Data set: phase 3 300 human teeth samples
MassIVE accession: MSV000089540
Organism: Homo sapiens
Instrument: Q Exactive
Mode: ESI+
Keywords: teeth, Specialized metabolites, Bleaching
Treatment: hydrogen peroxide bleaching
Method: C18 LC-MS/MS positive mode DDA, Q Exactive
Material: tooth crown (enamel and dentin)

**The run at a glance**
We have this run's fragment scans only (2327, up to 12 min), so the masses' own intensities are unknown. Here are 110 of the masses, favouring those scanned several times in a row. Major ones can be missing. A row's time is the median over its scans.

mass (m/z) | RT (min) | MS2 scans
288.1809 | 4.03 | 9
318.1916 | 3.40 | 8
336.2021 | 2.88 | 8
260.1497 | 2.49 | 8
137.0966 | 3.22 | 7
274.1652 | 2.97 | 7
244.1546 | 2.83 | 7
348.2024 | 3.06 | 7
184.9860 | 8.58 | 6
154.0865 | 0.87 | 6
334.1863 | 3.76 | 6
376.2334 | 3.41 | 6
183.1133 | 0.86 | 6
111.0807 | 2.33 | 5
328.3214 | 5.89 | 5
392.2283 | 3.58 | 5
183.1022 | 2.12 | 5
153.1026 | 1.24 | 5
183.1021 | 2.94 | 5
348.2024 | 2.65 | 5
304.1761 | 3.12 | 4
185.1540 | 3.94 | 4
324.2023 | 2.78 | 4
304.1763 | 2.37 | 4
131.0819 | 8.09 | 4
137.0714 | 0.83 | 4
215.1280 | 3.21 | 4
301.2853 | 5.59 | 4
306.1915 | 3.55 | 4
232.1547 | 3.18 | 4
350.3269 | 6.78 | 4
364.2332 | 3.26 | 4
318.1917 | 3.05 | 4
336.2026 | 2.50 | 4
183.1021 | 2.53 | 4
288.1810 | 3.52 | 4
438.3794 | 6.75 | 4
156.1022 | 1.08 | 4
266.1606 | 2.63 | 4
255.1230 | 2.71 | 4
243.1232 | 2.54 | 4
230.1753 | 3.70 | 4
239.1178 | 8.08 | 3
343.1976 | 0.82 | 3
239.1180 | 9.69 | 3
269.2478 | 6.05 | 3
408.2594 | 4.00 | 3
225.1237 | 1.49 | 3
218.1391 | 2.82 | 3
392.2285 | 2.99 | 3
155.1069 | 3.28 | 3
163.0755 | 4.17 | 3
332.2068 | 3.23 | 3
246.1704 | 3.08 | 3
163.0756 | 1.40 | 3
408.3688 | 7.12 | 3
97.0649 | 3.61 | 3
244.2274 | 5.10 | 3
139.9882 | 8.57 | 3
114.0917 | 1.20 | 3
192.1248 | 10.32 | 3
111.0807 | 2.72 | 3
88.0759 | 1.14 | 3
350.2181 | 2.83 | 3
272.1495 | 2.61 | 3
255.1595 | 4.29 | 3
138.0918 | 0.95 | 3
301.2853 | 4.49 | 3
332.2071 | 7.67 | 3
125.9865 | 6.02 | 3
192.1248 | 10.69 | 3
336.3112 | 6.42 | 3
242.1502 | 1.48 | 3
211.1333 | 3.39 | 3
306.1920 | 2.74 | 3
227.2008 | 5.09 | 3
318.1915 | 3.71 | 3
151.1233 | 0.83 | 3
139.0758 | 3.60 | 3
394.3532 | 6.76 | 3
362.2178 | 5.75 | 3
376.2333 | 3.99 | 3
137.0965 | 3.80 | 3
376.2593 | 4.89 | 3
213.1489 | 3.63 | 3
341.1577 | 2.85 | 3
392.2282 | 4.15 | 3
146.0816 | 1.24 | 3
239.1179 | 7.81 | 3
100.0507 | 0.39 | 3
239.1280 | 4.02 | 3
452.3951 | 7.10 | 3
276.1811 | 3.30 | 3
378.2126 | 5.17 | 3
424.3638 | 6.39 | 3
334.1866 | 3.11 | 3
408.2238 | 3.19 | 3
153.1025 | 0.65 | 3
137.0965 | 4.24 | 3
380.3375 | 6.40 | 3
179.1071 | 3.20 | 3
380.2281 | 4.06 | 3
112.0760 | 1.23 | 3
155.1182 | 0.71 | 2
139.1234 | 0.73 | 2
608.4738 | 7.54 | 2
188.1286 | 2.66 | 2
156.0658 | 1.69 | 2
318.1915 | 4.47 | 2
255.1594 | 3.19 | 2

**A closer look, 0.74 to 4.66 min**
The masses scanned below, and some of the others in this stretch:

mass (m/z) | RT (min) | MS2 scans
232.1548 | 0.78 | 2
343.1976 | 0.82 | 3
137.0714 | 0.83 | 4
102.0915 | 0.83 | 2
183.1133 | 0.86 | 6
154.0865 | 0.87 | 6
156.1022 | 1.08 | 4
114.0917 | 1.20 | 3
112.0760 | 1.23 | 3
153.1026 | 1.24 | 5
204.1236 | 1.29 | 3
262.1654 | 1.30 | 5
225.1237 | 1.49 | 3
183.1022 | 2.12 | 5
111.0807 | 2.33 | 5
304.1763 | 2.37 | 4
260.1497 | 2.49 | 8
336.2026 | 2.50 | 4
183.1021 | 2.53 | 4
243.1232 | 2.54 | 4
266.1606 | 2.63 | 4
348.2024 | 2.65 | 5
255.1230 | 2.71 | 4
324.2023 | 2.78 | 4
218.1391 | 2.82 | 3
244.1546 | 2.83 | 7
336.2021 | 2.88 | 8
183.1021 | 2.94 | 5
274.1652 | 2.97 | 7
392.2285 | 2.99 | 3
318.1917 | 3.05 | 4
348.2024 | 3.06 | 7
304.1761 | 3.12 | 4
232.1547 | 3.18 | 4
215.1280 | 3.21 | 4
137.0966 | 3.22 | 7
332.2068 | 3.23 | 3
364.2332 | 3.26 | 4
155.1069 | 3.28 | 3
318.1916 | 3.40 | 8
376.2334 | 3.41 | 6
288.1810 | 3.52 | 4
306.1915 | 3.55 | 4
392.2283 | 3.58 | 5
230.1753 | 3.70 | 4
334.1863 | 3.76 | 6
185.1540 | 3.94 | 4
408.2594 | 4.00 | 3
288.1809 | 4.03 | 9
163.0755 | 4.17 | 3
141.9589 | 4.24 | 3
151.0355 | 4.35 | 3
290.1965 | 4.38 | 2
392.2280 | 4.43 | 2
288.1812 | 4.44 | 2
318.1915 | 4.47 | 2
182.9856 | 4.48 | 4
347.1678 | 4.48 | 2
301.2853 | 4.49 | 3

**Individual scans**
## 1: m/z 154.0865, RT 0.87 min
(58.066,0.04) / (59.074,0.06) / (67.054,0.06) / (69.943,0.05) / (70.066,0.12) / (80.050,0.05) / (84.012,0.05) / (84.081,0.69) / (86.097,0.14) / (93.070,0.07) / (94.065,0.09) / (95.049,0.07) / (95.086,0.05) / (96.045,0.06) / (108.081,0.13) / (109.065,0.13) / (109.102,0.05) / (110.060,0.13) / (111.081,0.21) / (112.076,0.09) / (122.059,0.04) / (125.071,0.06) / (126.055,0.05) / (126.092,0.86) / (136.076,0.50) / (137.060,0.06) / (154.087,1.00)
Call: The ion is C8H12NO2+. Estimated probability 0.99.
Assigned peaks:
154.087 = precursor
137.060 = C8H9O2+
136.076 = C8H10NO+
126.092 = C7H12NO+
126.055 = C6H8NO2+
112.076 = C6H10NO+
111.081 = C7H11O+
110.060 = C6H8NO+
109.065 = C7H9O+
108.081 = C7H10N+
96.045 = C5H6NO+
95.086 = C7H11+
95.049 = C6H7O+
94.065 = C6H8N+
93.070 = C7H9+
84.081 = C5H10N+
80.050 = C5H6N+
70.066 = C4H8N+
67.054 = C5H7+
58.066 = C3H8N+

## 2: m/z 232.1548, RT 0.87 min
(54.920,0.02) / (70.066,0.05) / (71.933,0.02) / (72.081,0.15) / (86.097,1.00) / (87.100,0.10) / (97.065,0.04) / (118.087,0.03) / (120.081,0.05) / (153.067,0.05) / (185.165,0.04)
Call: The ion is C11H22NO4+. Estimated probability 1.00.
Assigned peaks:
120.081 = C8H10N+
97.065 = C6H9O+
86.097 = C5H12N+
72.081 = C4H10N+
70.066 = C4H8N+

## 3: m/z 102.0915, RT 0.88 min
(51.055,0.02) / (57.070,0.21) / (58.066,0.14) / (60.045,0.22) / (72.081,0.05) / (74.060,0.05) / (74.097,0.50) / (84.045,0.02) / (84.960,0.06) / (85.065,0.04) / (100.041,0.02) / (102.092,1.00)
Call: Ion formula probably C5H12NO+. Estimated probability 0.84.
Assigned peaks:
102.092 = precursor
85.065 = C5H9O+
74.097 = C4H12N+
74.060 = C3H8NO+
72.081 = C4H10N+
60.045 = C2H6NO+
58.066 = C3H8N+
57.070 = C4H9+

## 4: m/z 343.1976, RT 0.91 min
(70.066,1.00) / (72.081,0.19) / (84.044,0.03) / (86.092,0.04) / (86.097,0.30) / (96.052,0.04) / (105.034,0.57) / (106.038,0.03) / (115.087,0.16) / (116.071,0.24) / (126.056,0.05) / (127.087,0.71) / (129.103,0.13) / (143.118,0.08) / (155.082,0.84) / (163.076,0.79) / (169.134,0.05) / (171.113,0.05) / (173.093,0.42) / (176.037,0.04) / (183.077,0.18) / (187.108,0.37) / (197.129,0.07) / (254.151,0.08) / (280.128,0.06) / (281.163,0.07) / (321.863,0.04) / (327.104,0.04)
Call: Likely formula C15H26N4O5 ([M+H]+, ion C15H27N4O5+). Estimated probability 0.98. Class: Polypeptides.
Assigned peaks:
254.151 = C12H20N3O3+
197.129 = C10H17N2O2+
187.108 = C8H15N2O3+
183.077 = C8H11N2O3+
173.093 = C7H13N2O3+
171.113 = C8H15N2O2+
169.134 = C9H17N2O+
163.076 = C10H11O2+
155.082 = C7H11N2O2+
143.118 = C7H15N2O+
129.103 = C6H13N2O+
127.087 = C6H11N2O+
126.056 = C6H8NO2+
116.071 = C5H10NO2+
115.087 = C5H11N2O+
105.034 = C7H5O+
86.097 = C5H12N+
72.081 = C4H10N+
70.066 = C4H8N+

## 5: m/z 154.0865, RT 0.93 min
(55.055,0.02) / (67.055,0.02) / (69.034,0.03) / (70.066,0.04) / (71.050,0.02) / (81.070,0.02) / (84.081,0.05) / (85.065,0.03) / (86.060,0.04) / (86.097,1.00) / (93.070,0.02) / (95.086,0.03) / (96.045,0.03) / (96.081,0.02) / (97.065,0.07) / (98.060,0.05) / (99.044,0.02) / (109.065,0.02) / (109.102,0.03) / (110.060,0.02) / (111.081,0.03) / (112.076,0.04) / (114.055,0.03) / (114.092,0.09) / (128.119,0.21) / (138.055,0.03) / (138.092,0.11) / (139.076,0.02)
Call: The ion is C8H12NO2+. Estimated probability 0.96.
Assigned peaks:
98.060 = C5H8NO+
97.065 = C6H9O+
86.060 = C4H8NO+
84.081 = C5H10N+
70.066 = C4H8N+

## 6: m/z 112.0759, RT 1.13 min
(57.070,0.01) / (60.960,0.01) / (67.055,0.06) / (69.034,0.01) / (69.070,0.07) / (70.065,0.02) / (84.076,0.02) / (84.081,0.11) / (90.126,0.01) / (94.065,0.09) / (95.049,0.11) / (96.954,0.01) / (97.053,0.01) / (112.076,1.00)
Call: The ion is C6H10NO+. Estimated probability 1.00.
Assigned peaks:
112.076 = precursor
95.049 = C6H7O+
94.065 = C6H8N+
84.081 = C5H10N+
70.065 = C4H8N+
69.070 = C5H9+
69.034 = C4H5O+
67.055 = C5H7+
57.070 = C4H9+

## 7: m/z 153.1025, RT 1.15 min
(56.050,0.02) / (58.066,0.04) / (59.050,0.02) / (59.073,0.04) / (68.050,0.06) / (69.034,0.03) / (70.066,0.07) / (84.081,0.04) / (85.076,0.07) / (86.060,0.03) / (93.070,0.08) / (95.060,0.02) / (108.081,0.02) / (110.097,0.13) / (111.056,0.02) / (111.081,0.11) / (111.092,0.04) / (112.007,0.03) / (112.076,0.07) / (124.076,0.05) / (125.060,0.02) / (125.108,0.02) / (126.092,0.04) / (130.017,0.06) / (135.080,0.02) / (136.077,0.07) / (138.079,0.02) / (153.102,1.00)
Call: The ion is C8H13N2O+. Estimated probability 1.00.
Assigned peaks:
153.102 = precursor
136.077 = C8H10NO+
126.092 = C7H12NO+
125.108 = C7H13N2+
124.076 = C7H10NO+
112.076 = C6H10NO+
111.092 = C6H11N2+
111.081 = C7H11O+
111.056 = C5H7N2O+
110.097 = C7H12N+
108.081 = C7H10N+
95.060 = C5H7N2+
93.070 = C7H9+
86.060 = C4H8NO+
85.076 = C4H9N2+
84.081 = C5H10N+
70.066 = C4H8N+
69.034 = C4H5O+
68.050 = C4H6N+
59.050 = C3H7O+
58.066 = C3H8N+
56.050 = C3H6N+

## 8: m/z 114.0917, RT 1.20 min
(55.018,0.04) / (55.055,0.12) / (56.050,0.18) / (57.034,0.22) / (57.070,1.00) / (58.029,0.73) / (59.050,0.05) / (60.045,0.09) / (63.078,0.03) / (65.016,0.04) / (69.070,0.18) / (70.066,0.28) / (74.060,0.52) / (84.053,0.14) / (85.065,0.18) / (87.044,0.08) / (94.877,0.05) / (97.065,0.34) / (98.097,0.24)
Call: The ion is C6H12NO+. Estimated probability 1.00.
Assigned peaks:
97.065 = C6H9O+
85.065 = C5H9O+
74.060 = C3H8NO+
70.066 = C4H8N+
69.070 = C5H9+
60.045 = C2H6NO+
59.050 = C3H7O+
58.029 = C2H4NO+
57.070 = C4H9+
57.034 = C3H5O+
56.050 = C3H6N+
55.055 = C4H7+
55.018 = C3H3O+

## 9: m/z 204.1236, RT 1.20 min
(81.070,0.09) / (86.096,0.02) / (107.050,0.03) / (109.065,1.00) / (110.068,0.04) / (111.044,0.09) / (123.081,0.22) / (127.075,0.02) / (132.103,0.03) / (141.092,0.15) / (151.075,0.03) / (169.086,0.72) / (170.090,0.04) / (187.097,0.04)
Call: The ion is C9H18NO4+. Estimated probability 1.00.
Assigned peaks:
169.086 = C9H13O3+
141.092 = C8H13O2+
111.044 = C6H7O2+
109.065 = C7H9O+
81.070 = C6H9+

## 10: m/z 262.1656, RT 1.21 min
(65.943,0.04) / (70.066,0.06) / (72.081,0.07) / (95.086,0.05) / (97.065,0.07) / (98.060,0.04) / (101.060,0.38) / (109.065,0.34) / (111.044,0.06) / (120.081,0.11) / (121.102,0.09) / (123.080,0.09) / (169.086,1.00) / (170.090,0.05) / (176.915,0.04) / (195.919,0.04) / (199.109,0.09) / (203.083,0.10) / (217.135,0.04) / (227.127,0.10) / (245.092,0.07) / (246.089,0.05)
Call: Likely formula C12H20O5 ([M+NH4]+, ion C12H24NO5+). Estimated probability 0.94.
Assigned peaks:
169.086 = C9H13O3+
121.102 = C9H13+
111.044 = C6H7O2+
109.065 = C7H9O+
101.060 = C5H9O2+
97.065 = C6H9O+
95.086 = C7H11+

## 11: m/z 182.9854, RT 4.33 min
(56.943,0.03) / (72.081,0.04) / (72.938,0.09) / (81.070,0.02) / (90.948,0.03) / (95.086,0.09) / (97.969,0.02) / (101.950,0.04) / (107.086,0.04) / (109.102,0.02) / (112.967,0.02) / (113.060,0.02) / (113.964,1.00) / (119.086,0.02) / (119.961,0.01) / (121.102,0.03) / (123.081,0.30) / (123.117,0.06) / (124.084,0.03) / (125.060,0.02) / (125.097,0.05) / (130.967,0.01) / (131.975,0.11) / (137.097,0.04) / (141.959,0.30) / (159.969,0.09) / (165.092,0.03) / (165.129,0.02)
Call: Reads as iron adduct ion (FeC5H7N2O2+). Estimated probability 0.75.

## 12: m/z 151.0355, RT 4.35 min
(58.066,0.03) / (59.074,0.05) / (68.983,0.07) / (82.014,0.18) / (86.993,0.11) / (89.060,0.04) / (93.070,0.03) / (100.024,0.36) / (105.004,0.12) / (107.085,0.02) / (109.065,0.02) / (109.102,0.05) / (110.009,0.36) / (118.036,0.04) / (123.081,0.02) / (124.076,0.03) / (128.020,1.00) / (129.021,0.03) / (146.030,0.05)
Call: Reads as magnesium adduct ion (MgC5H7N2O2+). Estimated probability 0.79.

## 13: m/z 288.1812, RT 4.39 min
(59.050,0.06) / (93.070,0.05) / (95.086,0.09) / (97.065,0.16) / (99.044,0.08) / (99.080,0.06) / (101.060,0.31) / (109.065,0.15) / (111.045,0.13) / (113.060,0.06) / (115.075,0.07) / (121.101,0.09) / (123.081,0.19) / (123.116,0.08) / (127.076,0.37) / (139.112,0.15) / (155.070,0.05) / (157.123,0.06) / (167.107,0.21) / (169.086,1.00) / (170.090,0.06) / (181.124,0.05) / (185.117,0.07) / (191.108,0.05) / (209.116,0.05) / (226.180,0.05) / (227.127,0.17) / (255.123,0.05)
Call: Likely formula C14H22O5 ([M+NH4]+, ion C14H26NO5+). Estimated probability 0.77.
Assigned peaks:
226.180 = C13H24NO2+
191.108 = C12H15O2+
185.117 = C10H17O3+
181.124 = C11H17O2+
169.086 = C9H13O3+
167.107 = C10H15O2+
157.123 = C9H17O2+
155.070 = C8H11O3+
139.112 = C9H15O+
127.076 = C7H11O2+
123.116 = C9H15+
121.101 = C9H13+
115.075 = C6H11O2+
113.060 = C6H9O2+
111.045 = C6H7O2+
109.065 = C7H9O+
101.060 = C5H9O2+
99.080 = C6H11O+
99.044 = C5H7O2+
97.065 = C6H9O+
95.086 = C7H11+
93.070 = C7H9+
59.050 = C3H7O+

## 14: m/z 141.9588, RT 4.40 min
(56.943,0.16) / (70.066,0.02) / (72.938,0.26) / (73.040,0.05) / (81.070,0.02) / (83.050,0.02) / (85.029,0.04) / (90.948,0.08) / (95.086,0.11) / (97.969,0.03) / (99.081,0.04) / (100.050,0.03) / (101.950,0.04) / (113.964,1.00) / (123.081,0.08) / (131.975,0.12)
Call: Reads as iron adduct ion (FeC3H4NO2+). Estimated probability 0.97.

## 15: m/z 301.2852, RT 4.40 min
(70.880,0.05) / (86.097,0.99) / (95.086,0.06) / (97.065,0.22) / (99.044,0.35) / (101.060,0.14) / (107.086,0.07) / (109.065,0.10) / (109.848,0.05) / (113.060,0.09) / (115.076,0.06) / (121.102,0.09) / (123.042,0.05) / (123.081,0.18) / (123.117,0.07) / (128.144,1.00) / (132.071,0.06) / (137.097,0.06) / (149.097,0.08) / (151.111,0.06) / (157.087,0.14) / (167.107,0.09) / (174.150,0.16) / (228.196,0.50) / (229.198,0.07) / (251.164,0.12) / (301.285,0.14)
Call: Likely formula C17H36N2O2 ([M+H]+, ion C17H37N2O2+). Estimated probability 0.82.
Assigned peaks:
301.285 = precursor
228.196 = C13H26NO2+
174.150 = C9H20NO2+
149.097 = C10H13O+
137.097 = C9H13O+
128.144 = C8H18N+
123.117 = C9H15+
121.102 = C9H13+
115.076 = C6H11O2+
113.060 = C6H9O2+
109.065 = C7H9O+
107.086 = C8H11+
101.060 = C5H9O2+
99.044 = C5H7O2+
97.065 = C6H9O+
95.086 = C7H11+
86.097 = C5H12N+

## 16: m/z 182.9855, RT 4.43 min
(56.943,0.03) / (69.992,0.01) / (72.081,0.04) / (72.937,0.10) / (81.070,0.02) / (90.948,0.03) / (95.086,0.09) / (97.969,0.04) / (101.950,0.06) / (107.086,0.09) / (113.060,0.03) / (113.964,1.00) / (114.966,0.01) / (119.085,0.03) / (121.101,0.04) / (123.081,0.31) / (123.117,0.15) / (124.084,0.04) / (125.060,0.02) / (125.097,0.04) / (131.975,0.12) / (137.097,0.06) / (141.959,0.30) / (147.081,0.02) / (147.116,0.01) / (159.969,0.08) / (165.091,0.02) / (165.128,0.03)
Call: Reads as iron adduct ion (FeC5H7N2O2+). Estimated probability 0.75.

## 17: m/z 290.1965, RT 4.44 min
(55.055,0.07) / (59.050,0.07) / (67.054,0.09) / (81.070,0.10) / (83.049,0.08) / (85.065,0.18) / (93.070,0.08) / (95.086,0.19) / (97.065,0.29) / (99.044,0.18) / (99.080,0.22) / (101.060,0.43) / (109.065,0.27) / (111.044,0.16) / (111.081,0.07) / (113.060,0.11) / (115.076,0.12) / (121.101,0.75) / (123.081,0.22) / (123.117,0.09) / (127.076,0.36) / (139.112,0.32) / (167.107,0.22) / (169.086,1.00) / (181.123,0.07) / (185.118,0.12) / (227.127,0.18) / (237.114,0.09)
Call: Likely formula C14H24O5 ([M+NH4]+, ion C14H28NO5+). Estimated probability 0.89.
Assigned peaks:
185.118 = C10H17O3+
181.123 = C11H17O2+
139.112 = C9H15O+
127.076 = C7H11O2+
123.117 = C9H15+
121.101 = C9H13+
115.076 = C6H11O2+
113.060 = C6H9O2+
111.081 = C7H11O+
111.044 = C6H7O2+
109.065 = C7H9O+
101.060 = C5H9O2+
99.080 = C6H11O+
99.044 = C5H7O2+
97.065 = C6H9O+
95.086 = C7H11+
93.070 = C7H9+
85.065 = C5H9O+
83.049 = C5H7O+
81.070 = C6H9+
67.054 = C5H7+
59.050 = C3H7O+
55.055 = C4H7+

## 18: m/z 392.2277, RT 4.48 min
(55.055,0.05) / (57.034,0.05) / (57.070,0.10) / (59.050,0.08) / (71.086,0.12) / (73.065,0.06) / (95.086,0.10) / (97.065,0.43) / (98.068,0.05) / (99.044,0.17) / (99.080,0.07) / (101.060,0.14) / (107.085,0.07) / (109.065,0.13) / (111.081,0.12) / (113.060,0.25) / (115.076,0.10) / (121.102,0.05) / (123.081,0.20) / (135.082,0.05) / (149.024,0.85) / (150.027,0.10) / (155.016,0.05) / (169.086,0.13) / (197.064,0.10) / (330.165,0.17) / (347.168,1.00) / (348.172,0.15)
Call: Likely formula C18H30O8 ([M+NH4]+, ion C18H34NO8+). This scan alone may not settle the call. Estimated probability 0.85.
Assigned peaks:
169.086 = C9H13O3+
149.024 = C8H5O3+
121.102 = C9H13+
115.076 = C6H11O2+
113.060 = C6H9O2+
111.081 = C7H11O+
109.065 = C7H9O+
107.085 = C8H11+
101.060 = C5H9O2+
99.080 = C6H11O+
99.044 = C5H7O2+
97.065 = C6H9O+
95.086 = C7H11+
73.065 = C4H9O+
71.086 = C5H11+
59.050 = C3H7O+
57.070 = C4H9+
57.034 = C3H5O+
55.055 = C4H7+

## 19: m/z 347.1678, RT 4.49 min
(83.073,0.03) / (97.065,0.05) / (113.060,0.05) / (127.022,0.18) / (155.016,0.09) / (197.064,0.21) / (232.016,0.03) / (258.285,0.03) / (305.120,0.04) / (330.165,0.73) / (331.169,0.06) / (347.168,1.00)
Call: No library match. Candidate ion formulas, none certain: C20H27O3S+, score 0.44. Fragments with one fitting formula: 113.060 C6H9O2+, 97.065 C6H9O+.

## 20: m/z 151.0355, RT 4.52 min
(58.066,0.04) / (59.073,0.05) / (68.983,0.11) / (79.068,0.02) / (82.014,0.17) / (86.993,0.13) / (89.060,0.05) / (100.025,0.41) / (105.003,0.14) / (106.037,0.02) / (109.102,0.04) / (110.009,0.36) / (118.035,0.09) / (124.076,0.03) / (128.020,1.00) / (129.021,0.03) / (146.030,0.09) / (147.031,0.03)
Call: Reads as magnesium adduct ion (MgC5H7N2O2+). Estimated probability 0.79.

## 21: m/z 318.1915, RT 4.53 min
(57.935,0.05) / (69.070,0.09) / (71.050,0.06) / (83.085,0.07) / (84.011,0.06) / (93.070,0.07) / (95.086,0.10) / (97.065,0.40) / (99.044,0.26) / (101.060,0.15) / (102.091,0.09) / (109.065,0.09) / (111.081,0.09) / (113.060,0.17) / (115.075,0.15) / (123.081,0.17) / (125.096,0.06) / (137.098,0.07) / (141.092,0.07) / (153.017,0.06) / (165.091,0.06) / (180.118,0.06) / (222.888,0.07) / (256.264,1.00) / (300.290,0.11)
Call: Likely formula C15H24O6 ([M+NH4]+, ion C15H28NO6+). This scan alone may not settle the call. Estimated probability 0.78.
Assigned peaks:
165.091 = C10H13O2+
141.092 = C8H13O2+
125.096 = C8H13O+
115.075 = C6H11O2+
113.060 = C6H9O2+
111.081 = C7H11O+
109.065 = C7H9O+
101.060 = C5H9O2+
99.044 = C5H7O2+
97.065 = C6H9O+
95.086 = C7H11+
93.070 = C7H9+
83.085 = C6H11+
71.050 = C4H7O+
69.070 = C5H9+

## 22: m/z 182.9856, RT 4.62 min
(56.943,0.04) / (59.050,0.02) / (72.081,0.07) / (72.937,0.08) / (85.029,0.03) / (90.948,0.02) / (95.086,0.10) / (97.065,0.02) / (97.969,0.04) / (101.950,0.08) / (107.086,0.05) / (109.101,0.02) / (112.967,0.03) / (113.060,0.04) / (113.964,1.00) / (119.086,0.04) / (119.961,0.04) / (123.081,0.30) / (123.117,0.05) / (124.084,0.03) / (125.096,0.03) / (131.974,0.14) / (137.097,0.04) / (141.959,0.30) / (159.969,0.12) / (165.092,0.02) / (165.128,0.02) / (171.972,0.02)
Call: Reads as iron adduct ion (FeC5H7N2O2+). Estimated probability 0.75.

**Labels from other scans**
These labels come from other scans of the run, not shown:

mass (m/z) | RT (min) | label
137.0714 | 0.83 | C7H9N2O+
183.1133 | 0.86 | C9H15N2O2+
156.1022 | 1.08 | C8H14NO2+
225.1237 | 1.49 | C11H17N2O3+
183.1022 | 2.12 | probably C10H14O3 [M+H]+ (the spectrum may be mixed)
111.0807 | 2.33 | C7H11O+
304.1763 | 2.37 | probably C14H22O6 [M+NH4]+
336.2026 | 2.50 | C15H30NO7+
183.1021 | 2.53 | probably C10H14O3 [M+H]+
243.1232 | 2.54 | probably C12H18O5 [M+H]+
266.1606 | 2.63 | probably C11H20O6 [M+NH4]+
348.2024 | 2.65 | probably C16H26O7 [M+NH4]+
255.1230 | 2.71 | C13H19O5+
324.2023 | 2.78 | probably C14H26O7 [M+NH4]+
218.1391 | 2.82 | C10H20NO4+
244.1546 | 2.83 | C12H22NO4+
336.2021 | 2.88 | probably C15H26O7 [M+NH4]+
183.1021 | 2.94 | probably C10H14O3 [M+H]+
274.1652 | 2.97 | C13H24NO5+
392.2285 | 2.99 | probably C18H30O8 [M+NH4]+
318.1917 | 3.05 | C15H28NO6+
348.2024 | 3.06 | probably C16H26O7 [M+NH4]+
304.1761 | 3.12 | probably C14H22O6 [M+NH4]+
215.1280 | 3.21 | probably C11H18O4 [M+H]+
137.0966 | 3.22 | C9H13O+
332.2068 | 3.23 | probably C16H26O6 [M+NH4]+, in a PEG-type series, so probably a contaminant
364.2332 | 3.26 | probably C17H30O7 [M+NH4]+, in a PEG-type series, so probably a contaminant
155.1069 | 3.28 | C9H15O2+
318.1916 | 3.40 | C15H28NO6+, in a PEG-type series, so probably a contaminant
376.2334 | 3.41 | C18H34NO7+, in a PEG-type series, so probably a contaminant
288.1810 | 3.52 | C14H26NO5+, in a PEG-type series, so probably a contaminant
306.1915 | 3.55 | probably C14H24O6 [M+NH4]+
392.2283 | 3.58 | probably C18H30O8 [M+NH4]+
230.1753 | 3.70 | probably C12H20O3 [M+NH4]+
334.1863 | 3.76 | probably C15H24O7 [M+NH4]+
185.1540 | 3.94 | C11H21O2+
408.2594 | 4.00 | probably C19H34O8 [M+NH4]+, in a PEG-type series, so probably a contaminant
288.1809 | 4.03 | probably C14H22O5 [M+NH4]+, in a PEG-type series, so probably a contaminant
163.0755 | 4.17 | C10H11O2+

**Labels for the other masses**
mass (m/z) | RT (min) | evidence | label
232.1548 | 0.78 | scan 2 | C11H22NO4+
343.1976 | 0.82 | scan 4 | probably C15H26N4O5 [M+H]+
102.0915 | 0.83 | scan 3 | tentatively C5H12NO+
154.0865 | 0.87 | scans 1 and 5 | C8H12NO2+
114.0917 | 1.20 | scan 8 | C6H12NO+
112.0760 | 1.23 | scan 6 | C6H10NO+
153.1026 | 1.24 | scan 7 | C8H13N2O+
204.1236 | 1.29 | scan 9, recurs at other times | C9H18NO4+ (perhaps background, or a peak's tail)
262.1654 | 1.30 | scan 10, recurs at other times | probably C12H20O5 [M+NH4]+ (perhaps background, or a peak's tail)
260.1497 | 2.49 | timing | probably [M+NH4]+ of the molecule that gives 243.1232 (C12H18O5)
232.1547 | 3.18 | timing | probably [M+NH4]+ of the molecule that gives 215.1280 (C11H18O4)
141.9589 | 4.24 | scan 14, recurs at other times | probably an iron adduct ion (perhaps background, or a peak's tail)
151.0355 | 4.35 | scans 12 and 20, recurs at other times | probably a magnesium adduct ion (perhaps background, or a peak's tail)
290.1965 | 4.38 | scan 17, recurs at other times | probably C14H24O5 [M+NH4]+ (perhaps background, or a peak's tail)
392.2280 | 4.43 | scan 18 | probably C18H30O8 [M+NH4]+
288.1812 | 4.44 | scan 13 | probably C14H22O5 [M+NH4]+, in a PEG-type series, so probably a contaminant
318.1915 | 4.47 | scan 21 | probably C15H24O6 [M+NH4]+
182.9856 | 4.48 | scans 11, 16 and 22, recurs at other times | probably an iron adduct ion (perhaps background, or a peak's tail)
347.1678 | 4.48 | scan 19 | unassigned
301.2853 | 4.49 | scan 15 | probably C17H36N2O2 [M+H]+

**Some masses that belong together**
- At 2.54 min, 2 masses probably come from one molecule, C12H18O5: 243.1232 [M+H]+ and 260.1497 [M+NH4]+.
- At 3.21 min, 2 masses probably come from one molecule, C11H18O4: 215.1280 [M+H]+ and 232.1547 [M+NH4]+.